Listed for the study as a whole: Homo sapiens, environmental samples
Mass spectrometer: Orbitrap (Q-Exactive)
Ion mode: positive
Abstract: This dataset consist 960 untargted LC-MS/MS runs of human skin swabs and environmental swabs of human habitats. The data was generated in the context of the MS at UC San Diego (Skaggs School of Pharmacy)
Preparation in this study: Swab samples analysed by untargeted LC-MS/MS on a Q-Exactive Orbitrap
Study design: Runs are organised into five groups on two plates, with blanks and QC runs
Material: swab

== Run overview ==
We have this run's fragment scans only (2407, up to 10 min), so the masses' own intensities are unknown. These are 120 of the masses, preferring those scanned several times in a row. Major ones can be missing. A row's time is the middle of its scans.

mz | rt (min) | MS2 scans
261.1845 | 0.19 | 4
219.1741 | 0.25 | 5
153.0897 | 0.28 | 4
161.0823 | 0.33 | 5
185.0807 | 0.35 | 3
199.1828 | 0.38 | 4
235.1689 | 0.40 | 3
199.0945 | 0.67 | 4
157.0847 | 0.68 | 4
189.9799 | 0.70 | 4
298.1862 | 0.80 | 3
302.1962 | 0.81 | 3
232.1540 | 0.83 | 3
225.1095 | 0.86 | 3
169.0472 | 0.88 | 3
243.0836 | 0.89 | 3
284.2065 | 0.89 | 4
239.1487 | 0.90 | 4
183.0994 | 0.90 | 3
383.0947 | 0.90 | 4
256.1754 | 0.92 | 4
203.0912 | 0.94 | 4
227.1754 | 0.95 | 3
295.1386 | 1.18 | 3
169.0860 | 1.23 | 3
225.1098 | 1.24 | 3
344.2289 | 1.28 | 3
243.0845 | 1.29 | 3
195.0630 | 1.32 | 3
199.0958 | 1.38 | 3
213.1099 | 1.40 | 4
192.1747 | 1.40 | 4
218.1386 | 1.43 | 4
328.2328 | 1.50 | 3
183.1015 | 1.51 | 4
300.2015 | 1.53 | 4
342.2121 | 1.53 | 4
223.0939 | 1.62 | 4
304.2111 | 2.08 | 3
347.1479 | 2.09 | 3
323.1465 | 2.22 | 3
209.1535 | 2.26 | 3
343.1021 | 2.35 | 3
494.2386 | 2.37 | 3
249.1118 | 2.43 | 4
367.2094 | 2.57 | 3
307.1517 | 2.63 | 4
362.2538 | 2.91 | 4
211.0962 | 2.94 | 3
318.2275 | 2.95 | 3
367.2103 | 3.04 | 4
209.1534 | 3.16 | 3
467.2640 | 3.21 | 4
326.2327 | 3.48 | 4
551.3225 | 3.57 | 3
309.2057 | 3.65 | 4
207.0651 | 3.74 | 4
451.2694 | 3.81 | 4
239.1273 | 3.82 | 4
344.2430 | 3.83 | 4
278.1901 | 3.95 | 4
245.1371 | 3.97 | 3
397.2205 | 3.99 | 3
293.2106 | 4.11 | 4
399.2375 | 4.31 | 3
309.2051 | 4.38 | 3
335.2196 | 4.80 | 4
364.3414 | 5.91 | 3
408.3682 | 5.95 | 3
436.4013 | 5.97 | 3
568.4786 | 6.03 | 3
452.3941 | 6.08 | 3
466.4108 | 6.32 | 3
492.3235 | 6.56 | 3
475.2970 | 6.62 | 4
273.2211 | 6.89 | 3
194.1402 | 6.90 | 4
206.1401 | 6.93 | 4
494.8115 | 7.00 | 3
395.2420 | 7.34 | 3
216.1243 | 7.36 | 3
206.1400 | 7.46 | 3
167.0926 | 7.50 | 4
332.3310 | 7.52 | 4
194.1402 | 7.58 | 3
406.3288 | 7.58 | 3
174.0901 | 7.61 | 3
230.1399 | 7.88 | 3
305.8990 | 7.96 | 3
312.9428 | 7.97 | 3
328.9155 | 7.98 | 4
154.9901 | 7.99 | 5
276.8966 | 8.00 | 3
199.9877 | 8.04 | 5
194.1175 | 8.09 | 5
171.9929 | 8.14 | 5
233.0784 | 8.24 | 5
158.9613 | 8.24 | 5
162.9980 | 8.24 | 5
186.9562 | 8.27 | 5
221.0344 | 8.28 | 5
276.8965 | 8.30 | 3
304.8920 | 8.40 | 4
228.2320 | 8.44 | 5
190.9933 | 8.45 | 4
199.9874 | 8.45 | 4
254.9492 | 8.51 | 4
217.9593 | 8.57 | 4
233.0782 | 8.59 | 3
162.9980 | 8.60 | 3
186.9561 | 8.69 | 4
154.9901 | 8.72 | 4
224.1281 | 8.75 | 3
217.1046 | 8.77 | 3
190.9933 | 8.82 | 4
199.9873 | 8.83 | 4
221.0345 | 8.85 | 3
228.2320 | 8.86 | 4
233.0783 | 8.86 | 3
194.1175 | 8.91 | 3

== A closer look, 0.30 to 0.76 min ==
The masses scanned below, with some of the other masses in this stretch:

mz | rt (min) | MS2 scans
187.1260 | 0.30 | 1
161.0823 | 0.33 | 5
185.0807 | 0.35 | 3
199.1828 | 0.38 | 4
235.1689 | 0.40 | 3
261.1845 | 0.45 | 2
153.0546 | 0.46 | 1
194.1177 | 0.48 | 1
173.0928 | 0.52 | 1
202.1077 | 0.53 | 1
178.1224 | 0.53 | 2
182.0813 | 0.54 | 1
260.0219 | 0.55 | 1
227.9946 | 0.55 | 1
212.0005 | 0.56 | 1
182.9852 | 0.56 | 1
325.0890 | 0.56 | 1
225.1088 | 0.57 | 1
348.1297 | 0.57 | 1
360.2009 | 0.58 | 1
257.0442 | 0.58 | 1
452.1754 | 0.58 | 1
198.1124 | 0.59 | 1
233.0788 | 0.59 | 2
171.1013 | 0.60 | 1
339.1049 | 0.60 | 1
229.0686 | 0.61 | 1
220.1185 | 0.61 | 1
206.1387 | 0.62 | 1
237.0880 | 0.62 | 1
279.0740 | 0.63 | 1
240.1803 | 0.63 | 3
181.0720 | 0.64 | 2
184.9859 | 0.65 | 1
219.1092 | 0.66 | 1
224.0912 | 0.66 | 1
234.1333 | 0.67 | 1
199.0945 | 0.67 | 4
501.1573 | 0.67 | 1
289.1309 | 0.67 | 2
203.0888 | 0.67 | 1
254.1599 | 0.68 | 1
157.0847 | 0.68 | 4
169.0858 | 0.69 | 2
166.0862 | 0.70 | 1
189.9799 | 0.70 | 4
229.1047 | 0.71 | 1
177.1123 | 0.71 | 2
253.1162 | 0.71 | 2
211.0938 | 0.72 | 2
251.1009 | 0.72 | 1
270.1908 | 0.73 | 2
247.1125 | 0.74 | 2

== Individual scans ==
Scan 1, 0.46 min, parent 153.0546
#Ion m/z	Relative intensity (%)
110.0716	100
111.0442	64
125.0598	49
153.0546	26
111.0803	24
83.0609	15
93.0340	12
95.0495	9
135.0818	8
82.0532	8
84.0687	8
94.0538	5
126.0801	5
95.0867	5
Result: Ion C8H9O3+, likely [M+H]+ of C8H8O3; structure open.

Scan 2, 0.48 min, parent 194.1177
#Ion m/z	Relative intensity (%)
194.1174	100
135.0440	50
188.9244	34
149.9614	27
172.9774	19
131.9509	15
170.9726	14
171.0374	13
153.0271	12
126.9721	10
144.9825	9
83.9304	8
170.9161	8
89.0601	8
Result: Best ion formula, uncertain: C11H16NO2+.

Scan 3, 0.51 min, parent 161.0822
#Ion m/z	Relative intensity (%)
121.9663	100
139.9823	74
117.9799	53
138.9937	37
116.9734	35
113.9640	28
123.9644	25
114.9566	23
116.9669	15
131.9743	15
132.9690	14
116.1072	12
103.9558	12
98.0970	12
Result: The ion is C8H9N4+. This scan alone may not settle the call. Much of the strong signal is not assigned to this ion.

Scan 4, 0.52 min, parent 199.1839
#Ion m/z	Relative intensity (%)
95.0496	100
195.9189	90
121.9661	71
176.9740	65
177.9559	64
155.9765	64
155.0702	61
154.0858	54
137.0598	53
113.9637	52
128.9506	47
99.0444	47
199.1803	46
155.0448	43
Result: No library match. No confident formula.

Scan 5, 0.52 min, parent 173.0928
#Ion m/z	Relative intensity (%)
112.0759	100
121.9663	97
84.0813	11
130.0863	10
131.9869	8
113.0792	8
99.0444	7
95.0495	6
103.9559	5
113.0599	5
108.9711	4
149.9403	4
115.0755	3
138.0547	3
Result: Ion C7H13N2O3+, likely [M+H]+ of C7H12N2O3; structure open. Estimated probability 0.82.
Annotated peaks:
- 84.0813 = C5H10N+ (loss of C2H3NO3)
- 95.0495 = C6H7O+ (loss of CH6N2O2)
- 99.0444 = C5H7O2+ (loss of C2H6N2O)
- 112.0759 = C6H10NO+ (loss of CH3NO2)
- 113.0599 = C6H9O2+ (loss of CH4N2O)
- 130.0863 = C6H12NO2+ (loss of HNCO)

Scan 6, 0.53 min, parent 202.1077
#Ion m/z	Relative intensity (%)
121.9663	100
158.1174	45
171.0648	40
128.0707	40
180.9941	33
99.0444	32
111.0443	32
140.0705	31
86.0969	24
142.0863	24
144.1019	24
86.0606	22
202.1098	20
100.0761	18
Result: Best ion formula, uncertain: C9H16NO4+. Estimated probability 0.83.
Annotated peaks:
- 86.0606 = C4H8NO+
- 86.0969 = C5H12N+
- 99.0444 = C5H7O2+
- 100.0761 = C5H10NO+
- 111.0443 = C6H7O2+ (loss of C3H9NO2)
- 128.0707 = C6H10NO2+ (loss of C3H6O2)
- 140.0705 = C7H10NO2+ (loss of C2H6O2)
- 142.0863 = C7H12NO2+ (loss of C2H4O2)
- 144.1019 = C7H14NO2+ (loss of C2H2O2)
- 158.1174 = C8H16NO2+ (loss of CO2)
- 171.0648 = C8H11O4+ (loss of CH5N)
- 202.1098 = C9H16NO4+ precursor

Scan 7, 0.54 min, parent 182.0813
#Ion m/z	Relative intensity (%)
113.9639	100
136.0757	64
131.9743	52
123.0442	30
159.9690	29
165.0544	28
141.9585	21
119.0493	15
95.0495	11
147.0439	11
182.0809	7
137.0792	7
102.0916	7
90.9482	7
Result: The ion is C9H12NO3+. Much of the strong signal is not assigned to this ion.

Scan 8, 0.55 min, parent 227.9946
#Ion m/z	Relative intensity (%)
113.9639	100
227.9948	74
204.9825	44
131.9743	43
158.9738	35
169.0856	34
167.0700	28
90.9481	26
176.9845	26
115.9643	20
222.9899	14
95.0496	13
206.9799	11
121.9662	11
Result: Reads as iron adduct ion (FeC7H10NO4+). Estimated probability 0.77.

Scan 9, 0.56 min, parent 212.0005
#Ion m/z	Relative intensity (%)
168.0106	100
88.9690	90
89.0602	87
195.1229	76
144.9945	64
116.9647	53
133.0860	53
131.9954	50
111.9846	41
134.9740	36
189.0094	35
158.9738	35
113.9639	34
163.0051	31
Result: Reads as iron adduct ion (FeC7H10NO3+). Estimated probability 0.93.

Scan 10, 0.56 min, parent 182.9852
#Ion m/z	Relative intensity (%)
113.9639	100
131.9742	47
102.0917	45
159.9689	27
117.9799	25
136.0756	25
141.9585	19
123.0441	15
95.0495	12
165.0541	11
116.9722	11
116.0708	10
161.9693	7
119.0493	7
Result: Reads as iron adduct ion (FeC5H7N2O2+). Estimated probability 0.70.

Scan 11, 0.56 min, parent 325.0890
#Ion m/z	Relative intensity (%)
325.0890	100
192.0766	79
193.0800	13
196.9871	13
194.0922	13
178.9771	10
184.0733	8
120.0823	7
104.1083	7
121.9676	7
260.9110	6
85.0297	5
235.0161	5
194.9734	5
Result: The ion is C13H18NaO8+. Estimated probability 0.96. Class: Organooxygen compounds. Another ion of the same compound would help confirm this.

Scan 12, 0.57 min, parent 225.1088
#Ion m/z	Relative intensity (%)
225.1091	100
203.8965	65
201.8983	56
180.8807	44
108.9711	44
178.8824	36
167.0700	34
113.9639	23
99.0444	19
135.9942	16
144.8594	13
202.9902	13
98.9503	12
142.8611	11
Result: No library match. No confident formula. Low-mass fragments fit 99.0444 C5H7O2+.

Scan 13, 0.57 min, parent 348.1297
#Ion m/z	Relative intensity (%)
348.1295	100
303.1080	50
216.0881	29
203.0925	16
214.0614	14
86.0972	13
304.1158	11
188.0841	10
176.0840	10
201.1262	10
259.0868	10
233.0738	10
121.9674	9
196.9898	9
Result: Likely Kinetin Riboside, OCC1OC(n2cnc3c(NCc4ccco4)ncnc32)C(O)C1O or a close isomer (C15H17N5O5, [M+H]+). Estimated probability 0.85.
Annotated peaks:
- 86.0972 = C5H12N+
- 176.0840 = C11H12O2+•
- 188.0841 = C12H12O2+•
- 201.1262 = C12H15N3+•
- 214.0614 = C11H8N3O2+
- 216.0881 = C10H10N5O+
- 259.0868 = C15H9N5+•
- 303.1080 = C14H15N4O4+ (loss of CH3NO)
- 304.1158 = C14H16N4O4+•
- 348.1295 = C15H18N5O5+ precursor
Chance of each structure for C15H17N5O5 [M+H]+:
- Kinetin Riboside, OCC1OC(n2cnc3c(NCc4ccco4)ncnc32)C(O)C1O, p=0.45
- CC#Cc1nc(N)c2c(C(N)=O)cn(C3OC(CO)C(O)C3O)c2n1, p=0.06
- not listed, p=0.49

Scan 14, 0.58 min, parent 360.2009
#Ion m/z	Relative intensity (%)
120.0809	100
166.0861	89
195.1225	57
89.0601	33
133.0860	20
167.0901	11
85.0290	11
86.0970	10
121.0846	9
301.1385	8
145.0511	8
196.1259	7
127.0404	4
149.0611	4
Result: Best ion formula, uncertain: C17H30NO7+. This scan alone may not settle the call. Estimated probability 0.81.
Annotated peaks:
- 85.0290 = C4H5O2+
- 89.0601 = C4H9O2+
- 133.0860 = C6H13O3+
- 166.0861 = C9H12NO2+
- 195.1225 = C8H19O5+

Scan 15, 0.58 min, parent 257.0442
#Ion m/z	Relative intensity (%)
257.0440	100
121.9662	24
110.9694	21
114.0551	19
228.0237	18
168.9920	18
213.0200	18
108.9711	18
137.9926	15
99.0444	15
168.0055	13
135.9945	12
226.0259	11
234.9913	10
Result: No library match. No confident formula. Low-mass fragments fit 114.0551 C5H8NO2+, 99.0444 C5H7O2+.

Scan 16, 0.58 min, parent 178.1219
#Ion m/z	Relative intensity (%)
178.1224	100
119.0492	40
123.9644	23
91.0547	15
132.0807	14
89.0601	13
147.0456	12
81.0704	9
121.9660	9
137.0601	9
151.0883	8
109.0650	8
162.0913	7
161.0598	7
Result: Ion C11H16NO+, likely [M+H]+ of C11H15NO; structure open.

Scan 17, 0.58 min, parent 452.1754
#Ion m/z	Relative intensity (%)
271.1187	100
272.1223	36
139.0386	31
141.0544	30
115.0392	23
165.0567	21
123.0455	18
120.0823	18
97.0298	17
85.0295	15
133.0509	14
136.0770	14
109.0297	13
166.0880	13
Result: Best ion formula, uncertain: C18H30NO12+. Estimated probability 0.87.
Annotated peaks:
- 115.0392 = C5H7O3+
- 139.0386 = C7H7O3+
- 141.0544 = C7H9O3+
- 165.0567 = C12H7N+•
- 271.1187 = C13H19O6+

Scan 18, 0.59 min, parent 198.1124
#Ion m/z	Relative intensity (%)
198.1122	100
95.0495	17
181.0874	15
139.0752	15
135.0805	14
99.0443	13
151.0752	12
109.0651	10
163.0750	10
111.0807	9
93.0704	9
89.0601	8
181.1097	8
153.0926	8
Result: The ion is C10H16NO3+. Estimated probability 1.00.
Annotated peaks:
- 89.0601 = C4H9O2+
- 93.0704 = C7H9+
- 95.0495 = C6H7O+
- 99.0443 = C5H7O2+ (loss of C5H9NO)
- 109.0651 = C7H9O+ (loss of C3H7NO2)
- 111.0807 = C7H11O+ (loss of C3H5NO2)
- 135.0805 = C9H11O+ (loss of CH5NO2)
- 139.0752 = C8H11O2+ (loss of C2H5NO)
- 151.0752 = C9H11O2+ (loss of CH5NO)
- 163.0750 = C10H11O2+ (loss of H2O + NH3)
- 181.1097 = C10H15NO2+•
- 198.1122 = C10H16NO3+ precursor

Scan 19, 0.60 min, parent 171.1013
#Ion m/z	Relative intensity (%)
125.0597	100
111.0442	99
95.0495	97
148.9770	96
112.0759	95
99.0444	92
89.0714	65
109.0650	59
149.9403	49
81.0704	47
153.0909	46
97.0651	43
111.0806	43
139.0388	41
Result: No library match. No confident formula. Precursor loses H2O to 153.0909, C2H6O to 125.0597, C2H4O2 to 111.0806. Low-mass fragments fit 112.0759 C6H10NO+, 111.0806 C7H11O+, 111.0442 C6H7O2+, 109.0650 C7H9O+, 99.0444 C5H7O2+, 97.0651 C6H9O+, 95.0495 C6H7O+, 81.0704 C6H9+.

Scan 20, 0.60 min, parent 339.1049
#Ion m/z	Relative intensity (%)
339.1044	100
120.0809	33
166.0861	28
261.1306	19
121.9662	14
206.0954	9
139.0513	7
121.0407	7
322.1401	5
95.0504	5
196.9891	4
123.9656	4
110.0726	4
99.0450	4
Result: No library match. No confident formula. Low-mass fragments fit 120.0809 C8H10N+.

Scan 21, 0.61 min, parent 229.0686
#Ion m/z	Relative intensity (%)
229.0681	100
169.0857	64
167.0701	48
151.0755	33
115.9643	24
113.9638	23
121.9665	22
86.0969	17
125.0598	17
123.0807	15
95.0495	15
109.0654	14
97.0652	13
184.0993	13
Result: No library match. No confident formula. Low-mass fragments fit 97.0652 C6H9O+.

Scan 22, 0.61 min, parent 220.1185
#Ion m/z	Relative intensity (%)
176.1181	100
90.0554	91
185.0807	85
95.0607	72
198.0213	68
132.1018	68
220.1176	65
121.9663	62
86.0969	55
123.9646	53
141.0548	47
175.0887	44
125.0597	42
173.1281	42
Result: The ion is C9H18NO5+. This scan alone may not settle the call.

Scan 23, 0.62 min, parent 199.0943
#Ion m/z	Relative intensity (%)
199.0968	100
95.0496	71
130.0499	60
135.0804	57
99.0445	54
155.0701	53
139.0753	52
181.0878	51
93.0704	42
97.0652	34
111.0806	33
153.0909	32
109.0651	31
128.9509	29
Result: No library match. No confident formula. Low-mass fragments fit 130.0499 C5H8NO3+.

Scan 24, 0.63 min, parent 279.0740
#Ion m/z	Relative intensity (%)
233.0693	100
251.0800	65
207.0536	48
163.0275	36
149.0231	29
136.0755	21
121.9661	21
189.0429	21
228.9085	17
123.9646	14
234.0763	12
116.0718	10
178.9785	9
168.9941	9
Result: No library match. Candidate ion formulas, none certain: C9H16N2O6P+ 0.29; C14H12N2NaO3+ 0.12. Precursor loses CO to 251.0800, CH2O2 to 233.0693.

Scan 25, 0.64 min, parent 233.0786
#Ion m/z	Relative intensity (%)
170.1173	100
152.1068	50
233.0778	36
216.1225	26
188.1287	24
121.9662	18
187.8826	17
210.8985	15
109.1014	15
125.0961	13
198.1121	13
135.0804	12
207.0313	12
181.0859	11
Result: Best ion formula, uncertain: C11H14NaO4+. This scan alone may not settle the call. Much of the strong signal is not assigned to this ion.

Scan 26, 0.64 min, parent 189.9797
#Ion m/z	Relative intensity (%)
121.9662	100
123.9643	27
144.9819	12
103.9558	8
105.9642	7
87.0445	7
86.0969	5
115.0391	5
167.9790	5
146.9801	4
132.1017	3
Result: Likely inorganic or metal-containing ion. Estimated probability 0.80.

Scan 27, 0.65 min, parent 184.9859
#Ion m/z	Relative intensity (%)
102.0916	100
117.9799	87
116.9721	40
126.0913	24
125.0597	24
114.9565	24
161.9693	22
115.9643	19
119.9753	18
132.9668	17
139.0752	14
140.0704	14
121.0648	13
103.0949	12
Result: Likely inorganic or metal-containing ion. This scan alone may not settle the call. Estimated probability 0.78.

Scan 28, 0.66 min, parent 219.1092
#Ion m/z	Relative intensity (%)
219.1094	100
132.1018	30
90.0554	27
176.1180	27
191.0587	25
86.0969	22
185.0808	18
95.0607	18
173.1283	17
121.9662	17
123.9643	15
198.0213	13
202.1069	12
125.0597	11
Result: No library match. No confident formula. Low-mass fragments fit 125.0597 C7H9O2+, 95.0607 C5H7N2+, 90.0554 C3H8NO2+, 86.0969 C5H12N+.

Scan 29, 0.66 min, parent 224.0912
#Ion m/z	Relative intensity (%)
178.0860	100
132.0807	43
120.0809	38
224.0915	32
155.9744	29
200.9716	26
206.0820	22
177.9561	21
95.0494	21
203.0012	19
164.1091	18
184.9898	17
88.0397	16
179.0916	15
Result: Best ion formula, uncertain: C11H14NO4+. Estimated probability 0.63.
Annotated peaks:
- 88.0397 = C3H6NO2+
- 95.0494 = C6H7O+
- 120.0809 = C8H10N+
- 132.0807 = C9H10N+ (loss of C2H4O4)
- 178.0860 = C10H12NO2+ (loss of CH2O2)
- 206.0820 = C11H12NO3+ (loss of H2O)
- 224.0915 = C11H14NO4+ precursor

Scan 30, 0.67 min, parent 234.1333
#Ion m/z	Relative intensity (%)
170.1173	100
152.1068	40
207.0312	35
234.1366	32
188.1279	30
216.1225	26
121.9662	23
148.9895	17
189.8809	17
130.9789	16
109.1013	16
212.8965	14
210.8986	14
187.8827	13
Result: Ion C10H20NO5+, likely [M+H]+ of C10H19NO5; structure open. Estimated probability 1.00. Class: Carboxylic acids and derivatives.
Annotated peaks:
- 109.1013 = C8H13+
- 152.1068 = C9H14NO+
- 170.1173 = C9H16NO2+ (loss of CH2O2 + H2O)
- 188.1279 = C9H18NO3+ (loss of CH2O2)
- 216.1225 = C10H18NO4+ (loss of H2O)
- 234.1366 = C10H20NO5+ precursor

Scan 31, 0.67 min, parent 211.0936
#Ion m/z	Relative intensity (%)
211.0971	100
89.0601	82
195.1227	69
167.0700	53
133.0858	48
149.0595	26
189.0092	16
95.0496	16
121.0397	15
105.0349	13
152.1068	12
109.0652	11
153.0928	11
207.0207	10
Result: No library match. No confident formula. Low-mass fragments fit 89.0601 C4H9O2+.

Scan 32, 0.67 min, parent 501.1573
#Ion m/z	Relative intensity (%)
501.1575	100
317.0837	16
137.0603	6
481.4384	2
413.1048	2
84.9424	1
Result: Ion C20H30NaO13+, likely [M+Na]+ of C20H30O13; structure open. Estimated probability 0.71.
Annotated peaks:
- 137.0603 = C8H9O2+
- 317.0837 = C11H18NaO9+
- 413.1048 = C16H22NaO11+ (loss of C4H8O2)
- 501.1575 = C20H30NaO13+ precursor
Chance of each structure for C20H30O13 [M+Na]+:
- Kelampayoside A, COc1cc(OC2OC(COC3OCC(O)(CO)C3O)C(O)C(O)C2O)cc(OC)c1OC, p=0.28
- not listed, p=0.72

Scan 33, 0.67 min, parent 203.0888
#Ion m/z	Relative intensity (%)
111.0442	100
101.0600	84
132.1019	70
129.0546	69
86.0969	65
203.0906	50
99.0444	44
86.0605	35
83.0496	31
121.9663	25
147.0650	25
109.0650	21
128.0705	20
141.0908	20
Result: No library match. No confident formula. Low-mass fragments fit 86.0605 C4H8NO+.

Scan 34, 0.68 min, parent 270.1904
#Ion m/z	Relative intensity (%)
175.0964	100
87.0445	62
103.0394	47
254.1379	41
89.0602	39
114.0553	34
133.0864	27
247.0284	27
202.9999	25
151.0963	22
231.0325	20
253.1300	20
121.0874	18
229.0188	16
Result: Best ion formula, uncertain: C11H28NO6+. This scan alone may not settle the call. Estimated probability 0.78.
Annotated peaks:
- 87.0445 = C4H7O2+
- 89.0602 = C4H9O2+
- 103.0394 = C4H7O3+
- 133.0864 = C6H13O3+
- 151.0963 = C6H15O4+
- 175.0964 = C8H15O4+

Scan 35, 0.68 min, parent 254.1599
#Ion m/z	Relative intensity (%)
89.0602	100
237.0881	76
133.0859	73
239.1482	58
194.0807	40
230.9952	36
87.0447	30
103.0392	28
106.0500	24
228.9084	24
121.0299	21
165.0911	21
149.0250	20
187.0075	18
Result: The ion is C10H24NO6+. This scan alone may not settle the call.

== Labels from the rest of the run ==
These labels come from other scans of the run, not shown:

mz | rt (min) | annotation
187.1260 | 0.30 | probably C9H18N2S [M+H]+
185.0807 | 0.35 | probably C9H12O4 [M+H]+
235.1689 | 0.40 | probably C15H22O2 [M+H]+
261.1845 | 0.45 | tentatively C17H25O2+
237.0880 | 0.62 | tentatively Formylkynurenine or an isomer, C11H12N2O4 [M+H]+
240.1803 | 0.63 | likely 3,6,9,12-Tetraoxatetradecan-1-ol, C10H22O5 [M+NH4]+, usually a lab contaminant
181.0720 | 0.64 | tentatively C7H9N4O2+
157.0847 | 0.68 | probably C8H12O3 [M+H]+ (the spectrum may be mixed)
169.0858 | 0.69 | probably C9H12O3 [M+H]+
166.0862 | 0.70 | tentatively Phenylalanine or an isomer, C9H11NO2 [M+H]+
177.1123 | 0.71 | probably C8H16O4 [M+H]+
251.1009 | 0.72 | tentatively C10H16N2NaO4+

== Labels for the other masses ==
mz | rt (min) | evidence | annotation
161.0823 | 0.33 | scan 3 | probably C8H9N4+ (the spectrum may be mixed)
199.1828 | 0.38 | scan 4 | no label
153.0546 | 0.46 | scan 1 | probably C8H8O3 [M+H]+
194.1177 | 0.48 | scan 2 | tentatively C11H16NO2+
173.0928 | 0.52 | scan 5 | probably C7H12N2O3 [M+H]+
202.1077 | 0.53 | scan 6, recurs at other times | tentatively C9H16NO4+ (perhaps background, or a peak's tail)
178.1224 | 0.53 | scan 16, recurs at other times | probably C11H15NO [M+H]+ (perhaps background, or a peak's tail)
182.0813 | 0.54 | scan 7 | probably C9H12NO3+ (the spectrum may be mixed)
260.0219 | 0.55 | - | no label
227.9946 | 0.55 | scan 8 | probably an iron adduct ion
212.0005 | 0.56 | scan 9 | probably an iron adduct ion
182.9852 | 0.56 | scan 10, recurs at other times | probably an iron adduct ion (perhaps background, or a peak's tail)
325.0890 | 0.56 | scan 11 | probably C13H18NaO8+
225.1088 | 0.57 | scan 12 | no label
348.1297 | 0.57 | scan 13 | likely Kinetin Riboside or an isomer, C15H17N5O5 [M+H]+
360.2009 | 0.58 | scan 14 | tentatively C17H30NO7+
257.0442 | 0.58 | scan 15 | no label
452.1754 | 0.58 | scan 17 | tentatively C18H30NO12+
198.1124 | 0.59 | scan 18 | C10H16NO3+
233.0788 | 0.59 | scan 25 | tentatively C11H14NaO4+ (the spectrum may be mixed)
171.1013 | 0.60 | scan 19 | no label
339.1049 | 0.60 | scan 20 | no label
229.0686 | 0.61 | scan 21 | no label
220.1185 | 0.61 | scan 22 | probably C9H18NO5+
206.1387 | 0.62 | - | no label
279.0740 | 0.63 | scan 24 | no label
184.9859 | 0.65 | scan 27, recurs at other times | probably an inorganic or metal-containing ion (perhaps background, or a peak's tail)
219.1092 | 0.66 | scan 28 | no label
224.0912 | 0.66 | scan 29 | tentatively C11H14NO4+
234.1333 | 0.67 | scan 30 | probably C10H19NO5 [M+H]+
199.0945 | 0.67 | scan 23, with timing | probably [M+Na]+ of the molecule that gives 177.1123 (C8H16O4)
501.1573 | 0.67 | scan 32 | probably C20H30O13 [M+Na]+
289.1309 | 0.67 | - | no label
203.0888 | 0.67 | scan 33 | no label
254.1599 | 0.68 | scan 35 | probably C10H24NO6+
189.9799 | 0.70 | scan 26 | probably an inorganic or metal-containing ion
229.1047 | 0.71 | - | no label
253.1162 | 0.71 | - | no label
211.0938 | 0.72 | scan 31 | no label
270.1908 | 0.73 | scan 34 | tentatively C11H28NO6+
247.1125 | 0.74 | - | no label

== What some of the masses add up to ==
- At 0.71 min, 2 masses probably come from one molecule, C8H16O4: 177.1123 [M+H]+ and 199.0945 [M+Na]+.